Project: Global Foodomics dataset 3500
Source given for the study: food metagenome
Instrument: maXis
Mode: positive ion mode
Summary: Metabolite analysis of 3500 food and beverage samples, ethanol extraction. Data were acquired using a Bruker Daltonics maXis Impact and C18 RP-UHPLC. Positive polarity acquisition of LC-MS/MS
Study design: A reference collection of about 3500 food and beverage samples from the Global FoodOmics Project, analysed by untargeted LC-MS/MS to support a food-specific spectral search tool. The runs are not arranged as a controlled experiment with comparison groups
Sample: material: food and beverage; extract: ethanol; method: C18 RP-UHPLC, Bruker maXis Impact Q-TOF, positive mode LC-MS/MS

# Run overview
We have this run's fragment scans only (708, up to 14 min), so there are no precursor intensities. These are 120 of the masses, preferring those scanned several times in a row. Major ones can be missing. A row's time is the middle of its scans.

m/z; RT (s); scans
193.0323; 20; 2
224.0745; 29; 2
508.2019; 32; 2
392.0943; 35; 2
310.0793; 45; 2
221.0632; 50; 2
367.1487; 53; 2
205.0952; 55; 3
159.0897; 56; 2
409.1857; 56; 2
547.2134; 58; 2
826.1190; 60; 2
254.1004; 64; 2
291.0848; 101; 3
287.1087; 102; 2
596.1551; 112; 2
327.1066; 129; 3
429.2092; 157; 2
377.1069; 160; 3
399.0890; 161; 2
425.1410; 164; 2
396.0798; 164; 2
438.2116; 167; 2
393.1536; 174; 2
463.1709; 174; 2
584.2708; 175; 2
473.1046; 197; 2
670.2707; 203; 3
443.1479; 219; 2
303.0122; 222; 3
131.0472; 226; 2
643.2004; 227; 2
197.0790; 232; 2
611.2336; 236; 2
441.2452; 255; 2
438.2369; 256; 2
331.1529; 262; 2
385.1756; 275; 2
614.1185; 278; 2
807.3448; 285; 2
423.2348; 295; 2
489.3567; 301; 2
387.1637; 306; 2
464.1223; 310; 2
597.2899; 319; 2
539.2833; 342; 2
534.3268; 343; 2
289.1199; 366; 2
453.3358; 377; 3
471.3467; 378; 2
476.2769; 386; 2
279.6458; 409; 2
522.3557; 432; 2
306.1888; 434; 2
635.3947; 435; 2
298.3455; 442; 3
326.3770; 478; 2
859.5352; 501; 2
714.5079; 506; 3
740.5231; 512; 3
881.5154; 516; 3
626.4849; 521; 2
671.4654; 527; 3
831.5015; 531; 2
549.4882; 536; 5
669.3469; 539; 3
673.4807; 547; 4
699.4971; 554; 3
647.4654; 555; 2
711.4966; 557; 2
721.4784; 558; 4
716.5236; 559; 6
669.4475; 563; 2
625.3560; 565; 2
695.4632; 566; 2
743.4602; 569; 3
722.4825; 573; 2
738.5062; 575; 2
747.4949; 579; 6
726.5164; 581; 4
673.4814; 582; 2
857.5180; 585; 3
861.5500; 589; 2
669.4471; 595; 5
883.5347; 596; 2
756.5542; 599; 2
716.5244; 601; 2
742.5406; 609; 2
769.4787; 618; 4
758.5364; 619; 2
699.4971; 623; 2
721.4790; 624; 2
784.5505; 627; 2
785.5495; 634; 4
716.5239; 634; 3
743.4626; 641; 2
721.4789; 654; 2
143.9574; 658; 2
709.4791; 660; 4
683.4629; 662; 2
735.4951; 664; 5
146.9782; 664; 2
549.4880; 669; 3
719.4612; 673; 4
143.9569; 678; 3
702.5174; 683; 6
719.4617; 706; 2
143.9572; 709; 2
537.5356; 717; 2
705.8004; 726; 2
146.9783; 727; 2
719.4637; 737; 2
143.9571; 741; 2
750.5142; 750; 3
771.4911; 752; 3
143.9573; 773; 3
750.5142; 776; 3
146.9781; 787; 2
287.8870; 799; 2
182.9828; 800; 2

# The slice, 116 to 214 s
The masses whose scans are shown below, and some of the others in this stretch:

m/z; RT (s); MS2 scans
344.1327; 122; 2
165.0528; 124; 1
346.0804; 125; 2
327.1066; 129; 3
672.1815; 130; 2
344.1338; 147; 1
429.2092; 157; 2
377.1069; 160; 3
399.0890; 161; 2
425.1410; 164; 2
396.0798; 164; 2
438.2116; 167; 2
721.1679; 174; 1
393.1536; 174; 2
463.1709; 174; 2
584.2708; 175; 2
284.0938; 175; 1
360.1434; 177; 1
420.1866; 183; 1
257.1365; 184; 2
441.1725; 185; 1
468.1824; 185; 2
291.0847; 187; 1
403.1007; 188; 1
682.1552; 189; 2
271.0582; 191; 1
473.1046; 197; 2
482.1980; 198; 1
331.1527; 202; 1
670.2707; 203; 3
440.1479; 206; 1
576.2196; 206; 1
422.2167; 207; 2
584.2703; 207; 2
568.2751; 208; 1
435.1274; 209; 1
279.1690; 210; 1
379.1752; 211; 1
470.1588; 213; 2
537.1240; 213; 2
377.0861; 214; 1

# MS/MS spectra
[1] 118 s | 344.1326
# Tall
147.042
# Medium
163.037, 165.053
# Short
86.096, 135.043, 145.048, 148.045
[M+NH4]+ of C15H18O8; a weak lead is Coumaroyl Hexoside, O=C(C=Cc1ccc(O)cc1)OC1OC(CO)C(O)C(O)C1O or something close to it. Confidence 0.56. Likely class: Cinnamic acids and derivatives.
Annotated peaks: m/z 135.043 C8H7O2+; m/z 145.048 C6H9O4+; m/z 147.042 C9H7O2+; m/z 163.037 C9H7O3+; m/z 165.053 C9H9O3+

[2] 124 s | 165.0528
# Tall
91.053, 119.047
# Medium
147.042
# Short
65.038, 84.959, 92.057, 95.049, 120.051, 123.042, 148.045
Composition C9H9O3+; not identified further. Confidence 1.00. Likely class: Cinnamic acids and derivatives.
Annotated peaks: m/z 65.038 C5H5+; m/z 91.053 C7H7+; m/z 95.049 C6H7O+; m/z 119.047 C8H7O+; m/z 123.042 C7H7O2+; m/z 147.042 C9H7O2+

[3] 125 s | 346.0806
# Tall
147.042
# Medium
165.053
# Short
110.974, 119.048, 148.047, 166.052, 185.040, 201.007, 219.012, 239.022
Not annotated.

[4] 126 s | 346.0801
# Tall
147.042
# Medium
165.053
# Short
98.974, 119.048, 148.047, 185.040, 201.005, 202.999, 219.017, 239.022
Not annotated.

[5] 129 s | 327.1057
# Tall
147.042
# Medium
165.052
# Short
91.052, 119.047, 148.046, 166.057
Likely Coumaroyl Hexoside, O=C(C=Cc1ccc(O)cc1)OC1OC(CO)C(O)C(O)C1O or a close isomer (C15H18O8, [M+H]+). Confidence 0.80. Likely class: Cinnamic acids and derivatives.
Chance of each structure for C15H18O8 [M+H]+: Coumaroyl Hexoside, O=C(C=Cc1ccc(O)cc1)OC1OC(CO)C(O)C(O)C1O (0.16); O=C(O)C=Cc1ccc(OC2OC(CO)C(O)C(O)C2O)cc1 (0.07); O=C(C=Cc1ccccc1O)OC1OC(CO)C(O)C(O)C1O (0.04); O=C(C=Cc1ccc(O)cc1)OCC1OC(O)C(O)C(O)C1O (0.03); O=c1ccc2c(o1)CC(OC1OC(CO)C(O)C(O)C1O)C=C2 (0.03); none of these (0.67)
Annotated peaks: m/z 119.047 C8H7O+; m/z 147.042 C9H7O2+; m/z 165.052 C9H9O3+

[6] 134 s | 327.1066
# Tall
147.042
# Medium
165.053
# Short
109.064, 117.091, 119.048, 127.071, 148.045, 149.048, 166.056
Likely Coumaroyl Hexoside, O=C(C=Cc1ccc(O)cc1)OC1OC(CO)C(O)C(O)C1O or a close isomer (C15H18O8, [M+H]+). Confidence 0.80. Likely class: Cinnamic acids and derivatives.
Chance of each structure for C15H18O8 [M+H]+: Coumaroyl Hexoside, O=C(C=Cc1ccc(O)cc1)OC1OC(CO)C(O)C(O)C1O (0.16); O=C(O)C=Cc1ccc(OC2OC(CO)C(O)C(O)C2O)cc1 (0.07); O=C(C=Cc1ccccc1O)OC1OC(CO)C(O)C(O)C1O (0.04); O=C(C=Cc1ccc(O)cc1)OCC1OC(O)C(O)C(O)C1O (0.03); O=c1ccc2c(o1)CC(OC1OC(CO)C(O)C(O)C1O)C=C2 (0.03); none of these (0.67)
Annotated peaks: m/z 119.048 C8H7O+; m/z 147.042 C9H7O2+; m/z 165.053 C9H9O3+

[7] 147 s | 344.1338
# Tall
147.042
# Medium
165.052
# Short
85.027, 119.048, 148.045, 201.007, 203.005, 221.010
[M+NH4]+ of C15H18O8; a weak lead is Coumaroyl Hexoside, O=C(C=Cc1ccc(O)cc1)OC1OC(CO)C(O)C(O)C1O or something close to it. Confidence 0.56. Likely class: Cinnamic acids and derivatives.
Annotated peaks: m/z 119.048 C8H7O+; m/z 147.042 C9H7O2+; m/z 165.052 C9H9O3+

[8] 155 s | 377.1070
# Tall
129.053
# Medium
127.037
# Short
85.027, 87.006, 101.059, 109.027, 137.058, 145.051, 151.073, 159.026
[M+H]+ of C15H20O11; a weak lead is Furaneol 4-(6-malonylglucoside), CC1=C(OC2OC(COC(=O)CC(=O)O)C(O)C(O)C2O)C(=O)C(C)O1 or something close to it. Confidence 0.53.
Annotated peaks: m/z 85.027 C4H5O2+; m/z 87.006 C3H3O3+; m/z 101.059 C5H9O2+; m/z 109.027 C6H5O2+; m/z 127.037 C6H7O3+; m/z 129.053 C6H9O3+; m/z 137.058 C8H9O2+; m/z 151.073 C9H11O2+; m/z 159.026 C6H7O5+

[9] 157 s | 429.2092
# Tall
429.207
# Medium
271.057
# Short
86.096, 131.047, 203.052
[M+Na]+ of C20H30N4O5; a weak lead is Leu-Phe-Gln, CC(C)CC(N)C(=O)NC(Cc1ccccc1)C(=O)NC(CCC(N)=O)C(=O)O or something close to it. Confidence 0.52. Likely class: Polypeptides. Another ion of the same compound would help confirm this.
Annotated peaks: m/z 86.096 C5H12N+; m/z 131.047 C9H7O+; m/z 271.057 C13H12NaO5+; m/z 429.207 C20H30N4NaO5+ precursor

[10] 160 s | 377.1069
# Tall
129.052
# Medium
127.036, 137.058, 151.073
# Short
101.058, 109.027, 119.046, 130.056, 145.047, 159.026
[M+H]+ of C15H20O11; a weak lead is Furaneol 4-(6-malonylglucoside), CC1=C(OC2OC(COC(=O)CC(=O)O)C(O)C(O)C2O)C(=O)C(C)O1 or something close to it. Confidence 0.52.
Annotated peaks: m/z 101.058 C5H9O2+; m/z 109.027 C6H5O2+; m/z 119.046 C8H7O+; m/z 127.036 C6H7O3+; m/z 129.052 C6H9O3+; m/z 137.058 C8H9O2+; m/z 145.047 C6H9O4+; m/z 151.073 C9H11O2+; m/z 159.026 C6H7O5+

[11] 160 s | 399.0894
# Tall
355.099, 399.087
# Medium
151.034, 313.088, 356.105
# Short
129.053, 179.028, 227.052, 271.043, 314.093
Comes out with scan 8, and the two masses fit one molecule, C15H20O11, as [M+H]+ there and [M+Na]+ here. [M+Na]+ of C15H20O11; a weak lead is Furaneol 4-(6-malonylglucoside), CC1=C(OC2OC(COC(=O)CC(=O)O)C(O)C(O)C2O)C(=O)C(C)O1 or something close to it. Confidence 0.56.
Annotated peaks: m/z 129.053 C6H9O3+; m/z 151.034 C6H8NaO3+; m/z 179.028 C7H8NaO4+; m/z 355.099 C14H20NaO9+; m/z 399.087 C15H20NaO11+ precursor

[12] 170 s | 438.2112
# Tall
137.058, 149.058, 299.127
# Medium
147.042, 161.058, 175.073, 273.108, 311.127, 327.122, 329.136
Likely formula C22H28O8 ([M+NH4]+, ion C22H32NO8+). Confidence 0.95.
Annotated peaks: m/z 137.058 C8H9O2+; m/z 147.042 C9H7O2+; m/z 149.058 C9H9O2+; m/z 161.058 C10H9O2+; m/z 175.073 C11H11O2+; m/z 273.108 C16H17O4+; m/z 311.127 C19H19O4+; m/z 327.122 C19H19O5+; m/z 329.136 C19H21O5+

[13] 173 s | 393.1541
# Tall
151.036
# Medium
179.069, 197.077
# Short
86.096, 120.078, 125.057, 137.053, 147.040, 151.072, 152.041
Composition C20H25O8+; not identified further. Confidence 0.98. Likely class: Organooxygen compounds.
Annotated peaks: m/z 125.057 C7H9O2+; m/z 151.036 C8H7O3+; m/z 151.072 C9H11O2+; m/z 179.069 C10H11O3+; m/z 197.077 C10H13O4+

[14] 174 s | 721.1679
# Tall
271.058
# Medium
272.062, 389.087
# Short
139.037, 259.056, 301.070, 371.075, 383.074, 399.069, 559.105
Ranked ion formulas (unconfirmed): C43H29O11+, score 0.15. Losses from the precursor: C6H10O5 to 559.105.

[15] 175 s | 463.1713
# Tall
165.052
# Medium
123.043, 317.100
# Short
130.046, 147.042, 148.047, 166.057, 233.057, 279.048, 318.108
Likely formula C22H26N2O9 ([M+H]+, ion C22H27N2O9+). A better scan would help confirm this. Confidence 0.85.
Annotated peaks: m/z 123.043 C7H7O2+; m/z 147.042 C9H7O2+; m/z 165.052 C9H9O3+; m/z 279.048 C13H11O7+; m/z 317.100 C17H17O6+; m/z 318.108 C20H16NO3+

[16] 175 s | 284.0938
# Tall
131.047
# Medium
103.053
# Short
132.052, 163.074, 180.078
Composition C13H18NO4S+; not identified further. Confidence 1.00. Likely class: Carboxylic acids and derivatives.
Annotated peaks: m/z 103.053 C8H7+; m/z 131.047 C9H7O+; m/z 163.074 C10H11O2+; m/z 180.078 C13H10N+

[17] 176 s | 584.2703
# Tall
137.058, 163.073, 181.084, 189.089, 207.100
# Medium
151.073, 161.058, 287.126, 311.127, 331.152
Composition C28H42NO12+; not identified further. Confidence 0.99.
Annotated peaks: m/z 137.058 C8H9O2+; m/z 151.073 C9H11O2+; m/z 161.058 C10H9O2+; m/z 163.073 C10H11O2+; m/z 181.084 C10H13O3+; m/z 189.089 C12H13O2+; m/z 207.100 C12H15O3+; m/z 287.126 C17H19O4+

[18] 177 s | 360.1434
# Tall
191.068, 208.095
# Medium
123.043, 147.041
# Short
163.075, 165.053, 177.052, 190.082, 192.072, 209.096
Likely formula C19H21NO6 ([M+H]+, ion C19H22NO6+). Confidence 0.95. Likely class: Flavonoids.
Chance of each structure for C19H21NO6 [M+H]+: Oc1ccc(C2Oc3cc(O)c(C4CCCN4)c(O)c3CC2O)cc1O (in silico) (0.12); Oc1ccc(C2Oc3c(c(O)cc(O)c3C3CCCN3)CC2O)cc1O (in silico) (0.03); none of these (0.85)
Annotated peaks: m/z 123.043 C7H7O2+; m/z 147.041 C9H7O2+; m/z 163.075 C10H11O2+; m/z 165.053 C9H9O3+; m/z 177.052 C10H9O3+; m/z 190.082 C11H12NO2+; m/z 191.068 C11H11O3+; m/z 208.095 C11H14NO3+

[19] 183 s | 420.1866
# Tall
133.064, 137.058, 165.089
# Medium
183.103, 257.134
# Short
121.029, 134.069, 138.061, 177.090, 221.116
Composition C18H30NO10+; not identified further. Confidence 0.98.
Annotated peaks: m/z 121.029 C7H5O2+; m/z 133.064 C9H9O+; m/z 137.058 C8H9O2+; m/z 165.089 C10H13O2+; m/z 177.090 C11H13O2+; m/z 221.116 C13H17O3+; m/z 257.134 C13H21O5+

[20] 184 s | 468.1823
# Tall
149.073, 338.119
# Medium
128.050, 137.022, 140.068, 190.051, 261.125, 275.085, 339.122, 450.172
Likely formula C18H33N3O7S2 ([M+H]+, ion C18H34N3O7S2+). Confidence 0.75. Likely class: Carboxylic acids and derivatives.
Annotated peaks: m/z 128.050 C6H10NS+; m/z 137.022 C7H5O3+; m/z 140.068 C7H10NO2+; m/z 149.073 C5H13N2OS+; m/z 190.051 C7H12NO3S+; m/z 450.172 C18H32N3O6S2+

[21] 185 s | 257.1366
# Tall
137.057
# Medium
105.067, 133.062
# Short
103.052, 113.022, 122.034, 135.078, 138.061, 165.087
Tentatively 2-[4-(3-Hydroxypropyl)-2-methoxyphenoxy]-1,3-propanediol, COc1cc(CCCO)ccc1OC(CO)CO (C13H20O5, [M+H]+). Confidence 0.61.
Chance of each structure for C13H20O5 [M+H]+: 2-[4-(3-Hydroxypropyl)-2-methoxyphenoxy]-1,3-propanediol, COc1cc(CCCO)ccc1OC(CO)CO (0.61); none of these (0.39)
Annotated peaks: m/z 103.052 C8H7+; m/z 105.067 C8H9+; m/z 113.022 C5H5O3+; m/z 133.062 C9H9O+; m/z 135.078 C9H11O+; m/z 137.057 C8H9O2+

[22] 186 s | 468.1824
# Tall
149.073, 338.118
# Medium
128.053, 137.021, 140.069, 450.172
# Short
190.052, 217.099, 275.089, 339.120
Likely formula C18H33N3O7S2 ([M+H]+, ion C18H34N3O7S2+). Confidence 0.74. Likely class: Carboxylic acids and derivatives.
Annotated peaks: m/z 128.053 C6H10NS+; m/z 137.021 C7H5O3+; m/z 140.069 C7H10NO2+; m/z 149.073 C5H13N2OS+; m/z 190.052 C7H12NO3S+; m/z 450.172 C18H32N3O6S2+

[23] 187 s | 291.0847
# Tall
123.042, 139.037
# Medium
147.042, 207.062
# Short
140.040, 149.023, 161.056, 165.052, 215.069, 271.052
[M+H]+ of epicatechin (C15H14O6); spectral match. Oc1cc(O)c2c(c1)OC(c1ccc(O)c(O)c1)C(O)C2 The isomer 3`,4,4`,5,7-Pentahydroxyflavan (Oc1cc(O)c2c(c1)OC(c1ccc(O)c(O)c1)CC2O) fits about as well. Belongs to Phenylpropanoids and polyketides > Flavonoids.
Annotated peaks: m/z 123.042 C7H7O2+; m/z 139.037 C7H7O3+; m/z 147.042 C9H7O2+; m/z 161.056 C10H9O2+; m/z 165.052 C9H9O3+; m/z 207.062 C11H11O4+

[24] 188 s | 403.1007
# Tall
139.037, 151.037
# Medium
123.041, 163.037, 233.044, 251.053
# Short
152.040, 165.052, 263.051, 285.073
Likely formula C20H18O9 ([M+H]+, ion C20H19O9+). Confidence 0.96.
Chance of each structure for C20H18O9 [M+H]+: O=C1COC(Cc2c(O)cc(O)c3c2OC(c2ccc(O)c(O)c2)C(O)C3)=C1O (0.15); O=C1COC(Cc2c(O)cc3c(c2O)CC(O)C(c2ccc(O)c(O)c2)O3)=C1O (0.10); none of these (0.75)
Annotated peaks: m/z 123.041 C7H7O2+; m/z 139.037 C7H7O3+; m/z 151.037 C8H7O3+; m/z 163.037 C9H7O3+; m/z 165.052 C9H9O3+; m/z 233.044 C12H9O5+; m/z 251.053 C12H11O6+; m/z 263.051 C13H11O6+; m/z 285.073 C16H13O5+

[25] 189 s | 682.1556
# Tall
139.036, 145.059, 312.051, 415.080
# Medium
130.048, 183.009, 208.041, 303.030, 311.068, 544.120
No annotation.

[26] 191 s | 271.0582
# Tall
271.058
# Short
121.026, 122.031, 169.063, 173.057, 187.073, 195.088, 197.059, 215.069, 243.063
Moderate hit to Pelargonidin, [O-]c1cc2c(O)cc(O)cc2[o+]c1-c1ccc(O)cc1; C15H10O5 as [M+H]+. The formula is firmer than the structure. Belongs to Phenylpropanoids and polyketides > Flavonoids.
Annotated peaks: m/z 121.026 C7H5O2+; m/z 169.063 C12H9O+; m/z 173.057 C11H9O2+; m/z 197.059 C13H9O2+; m/z 215.069 C13H11O3+; m/z 243.063 C14H11O4+; m/z 271.058 C15H11O5+ precursor

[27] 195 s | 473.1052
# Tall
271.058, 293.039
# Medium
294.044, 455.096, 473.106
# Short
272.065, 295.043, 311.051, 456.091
Likely formula C21H22O11 ([M+Na]+, ion C21H22NaO11+). Confidence 0.83.
Annotated peaks: m/z 271.058 C15H11O5+; m/z 293.039 C15H10NaO5+

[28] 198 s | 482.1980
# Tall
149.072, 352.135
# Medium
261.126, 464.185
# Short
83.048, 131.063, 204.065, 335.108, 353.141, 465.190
Likely formula C19H35N3O7S2 ([M+H]+, ion C19H36N3O7S2+). Confidence 0.85. Likely class: Carboxylic acids and derivatives.
Annotated peaks: m/z 83.048 C5H7O+; m/z 131.063 C5H11N2S+; m/z 149.072 C5H13N2OS+; m/z 464.185 C19H34N3O6S2+

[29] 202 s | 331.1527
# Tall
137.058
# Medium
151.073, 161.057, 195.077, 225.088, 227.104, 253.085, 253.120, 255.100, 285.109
Composition C19H23O5+; not identified further. Confidence 1.00.
Annotated peaks: m/z 137.058 C8H9O2+; m/z 151.073 C9H11O2+; m/z 161.057 C10H9O2+; m/z 195.077 C14H11O+; m/z 225.088 C15H13O2+; m/z 227.104 C15H15O2+; m/z 253.085 C16H13O3+; m/z 253.120 C17H17O2+; m/z 255.100 C16H15O3+; m/z 285.109 C17H17O4+

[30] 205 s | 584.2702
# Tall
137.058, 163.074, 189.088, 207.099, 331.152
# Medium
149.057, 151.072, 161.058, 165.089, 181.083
Likely formula C28H38O12 ([M+NH4]+, ion C28H42NO12+). Confidence 0.97.
Annotated peaks: m/z 137.058 C8H9O2+; m/z 149.057 C9H9O2+; m/z 151.072 C9H11O2+; m/z 161.058 C10H9O2+; m/z 163.074 C10H11O2+; m/z 165.089 C10H13O2+; m/z 181.083 C10H13O3+; m/z 189.088 C12H13O2+; m/z 207.099 C12H15O3+; m/z 331.152 C19H23O5+

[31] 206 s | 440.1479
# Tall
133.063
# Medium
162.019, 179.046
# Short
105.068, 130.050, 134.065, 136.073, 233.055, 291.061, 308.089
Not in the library, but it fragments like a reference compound (COc1cc(CNC(CCC(=O)NC(CS)C(=O)NCC(=O)O)C(=O)O)cc(OC)c1O) offset by -34.0055 = -H2O2. (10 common, 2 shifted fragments) Formula C19H25N3O7S, [M+H]+. Probably H2O2 fewer; the site is not known. The scaffold is a hypothesis.
Annotated peaks: m/z 130.050 C5H8NO3+; m/z 133.063 C9H9O+; m/z 162.019 C5H8NO3S+

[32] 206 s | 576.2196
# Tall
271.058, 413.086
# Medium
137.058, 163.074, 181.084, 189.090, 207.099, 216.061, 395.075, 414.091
Ranked ion formulas (unconfirmed): C32H34NO9+, score 0.08.

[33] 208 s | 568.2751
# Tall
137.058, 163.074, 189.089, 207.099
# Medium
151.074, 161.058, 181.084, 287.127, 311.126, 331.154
Ion formula probably C27H39N5NaO7+. Another ion of the same compound would help confirm this. Confidence 0.63.
Annotated peaks: m/z 137.058 C8H9O2+; m/z 151.074 C9H11O2+; m/z 161.058 C10H9O2+; m/z 163.074 C10H11O2+; m/z 181.084 C10H13O3+; m/z 189.089 C12H13O2+; m/z 207.099 C12H15O3+

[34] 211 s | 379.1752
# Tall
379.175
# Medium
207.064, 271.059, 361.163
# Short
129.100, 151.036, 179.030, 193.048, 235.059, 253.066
Ranked ion formulas (unconfirmed): C21H23N4O3+, score 0.66. The first would be C21H22N4O3 as [M+H]+. Under C21H23N4O3+: assigned product ions: 361.163 C21H21N4O2+, 253.066 C13H9N4O2+, 235.059 C13H7N4O+, 207.064 C12H7N4+, 151.036 C8H7O3+, 129.100 C6H13N2O+. Losses from the precursor: H2O to 361.163.

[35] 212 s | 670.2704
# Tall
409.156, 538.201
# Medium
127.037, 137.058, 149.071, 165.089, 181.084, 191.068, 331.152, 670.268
Composition C31H44NO15+; not identified further. A better scan would help confirm this. Confidence 0.92.
Annotated peaks: m/z 127.037 C6H7O3+; m/z 137.058 C8H9O2+; m/z 165.089 C10H13O2+; m/z 181.084 C10H13O3+; m/z 191.068 C11H11O3+

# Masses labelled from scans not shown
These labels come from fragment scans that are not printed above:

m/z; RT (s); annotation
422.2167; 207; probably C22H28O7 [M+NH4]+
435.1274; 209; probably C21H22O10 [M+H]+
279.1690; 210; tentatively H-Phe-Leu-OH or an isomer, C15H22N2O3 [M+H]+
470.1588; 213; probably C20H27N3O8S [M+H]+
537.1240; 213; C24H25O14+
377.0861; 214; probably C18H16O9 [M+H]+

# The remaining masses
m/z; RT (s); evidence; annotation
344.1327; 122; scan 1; tentatively Coumaroyl Hexoside or an isomer, C15H18O8 [M+NH4]+
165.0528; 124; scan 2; C9H9O3+
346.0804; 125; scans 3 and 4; no label
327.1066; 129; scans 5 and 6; likely Coumaroyl Hexoside or an isomer, C15H18O8 [M+H]+
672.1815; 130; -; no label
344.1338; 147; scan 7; tentatively Coumaroyl Hexoside or an isomer, C15H18O8 [M+NH4]+
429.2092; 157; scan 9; tentatively Leu-Phe-Gln or an isomer, C20H30N4O5 [M+Na]+
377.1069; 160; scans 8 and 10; tentatively Furaneol 4-(6-malonylglucoside) or an isomer, C15H20O11 [M+H]+
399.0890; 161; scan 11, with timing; probably [M+Na]+ of the molecule that gives 377.1069 (tentatively Furaneol 4-(6-malonylglucoside) or an isomer)
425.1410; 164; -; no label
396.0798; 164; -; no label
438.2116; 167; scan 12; probably C22H28O8 [M+NH4]+
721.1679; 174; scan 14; no label
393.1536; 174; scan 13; C20H25O8+
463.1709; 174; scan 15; probably C22H26N2O9 [M+H]+
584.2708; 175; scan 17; C28H42NO12+
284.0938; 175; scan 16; C13H18NO4S+
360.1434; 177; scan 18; probably C19H21NO6 [M+H]+
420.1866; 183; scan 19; C18H30NO10+
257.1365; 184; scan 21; tentatively 2-[4-(3-Hydroxypropyl)-2-methoxyphenoxy]-1,3-propanediol, C13H20O5 [M+H]+
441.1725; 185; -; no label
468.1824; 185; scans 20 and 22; probably C18H33N3O7S2 [M+H]+
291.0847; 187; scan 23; putatively epicatechin or an isomer, C15H14O6 [M+H]+
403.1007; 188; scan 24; probably C20H18O9 [M+H]+
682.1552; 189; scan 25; no label
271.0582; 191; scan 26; tentatively Pelargonidin or an isomer, C15H10O5 [M+H]+
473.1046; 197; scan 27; probably C21H22O11 [M+Na]+
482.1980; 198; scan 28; probably C19H35N3O7S2 [M+H]+
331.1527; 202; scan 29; C19H23O5+
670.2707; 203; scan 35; probably C31H44NO15+
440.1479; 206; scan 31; probably C19H25N3O7S [M+H]+
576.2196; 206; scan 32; no label
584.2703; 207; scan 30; probably C28H38O12 [M+NH4]+
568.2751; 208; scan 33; tentatively C27H39N5NaO7+
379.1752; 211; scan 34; no label

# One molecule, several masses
- At 160 s, 2 masses probably come from one molecule, tentatively Furaneol 4-(6-malonylglucoside) or an isomer (C15H20O11): 377.1069 [M+H]+ and 399.0890 [M+Na]+.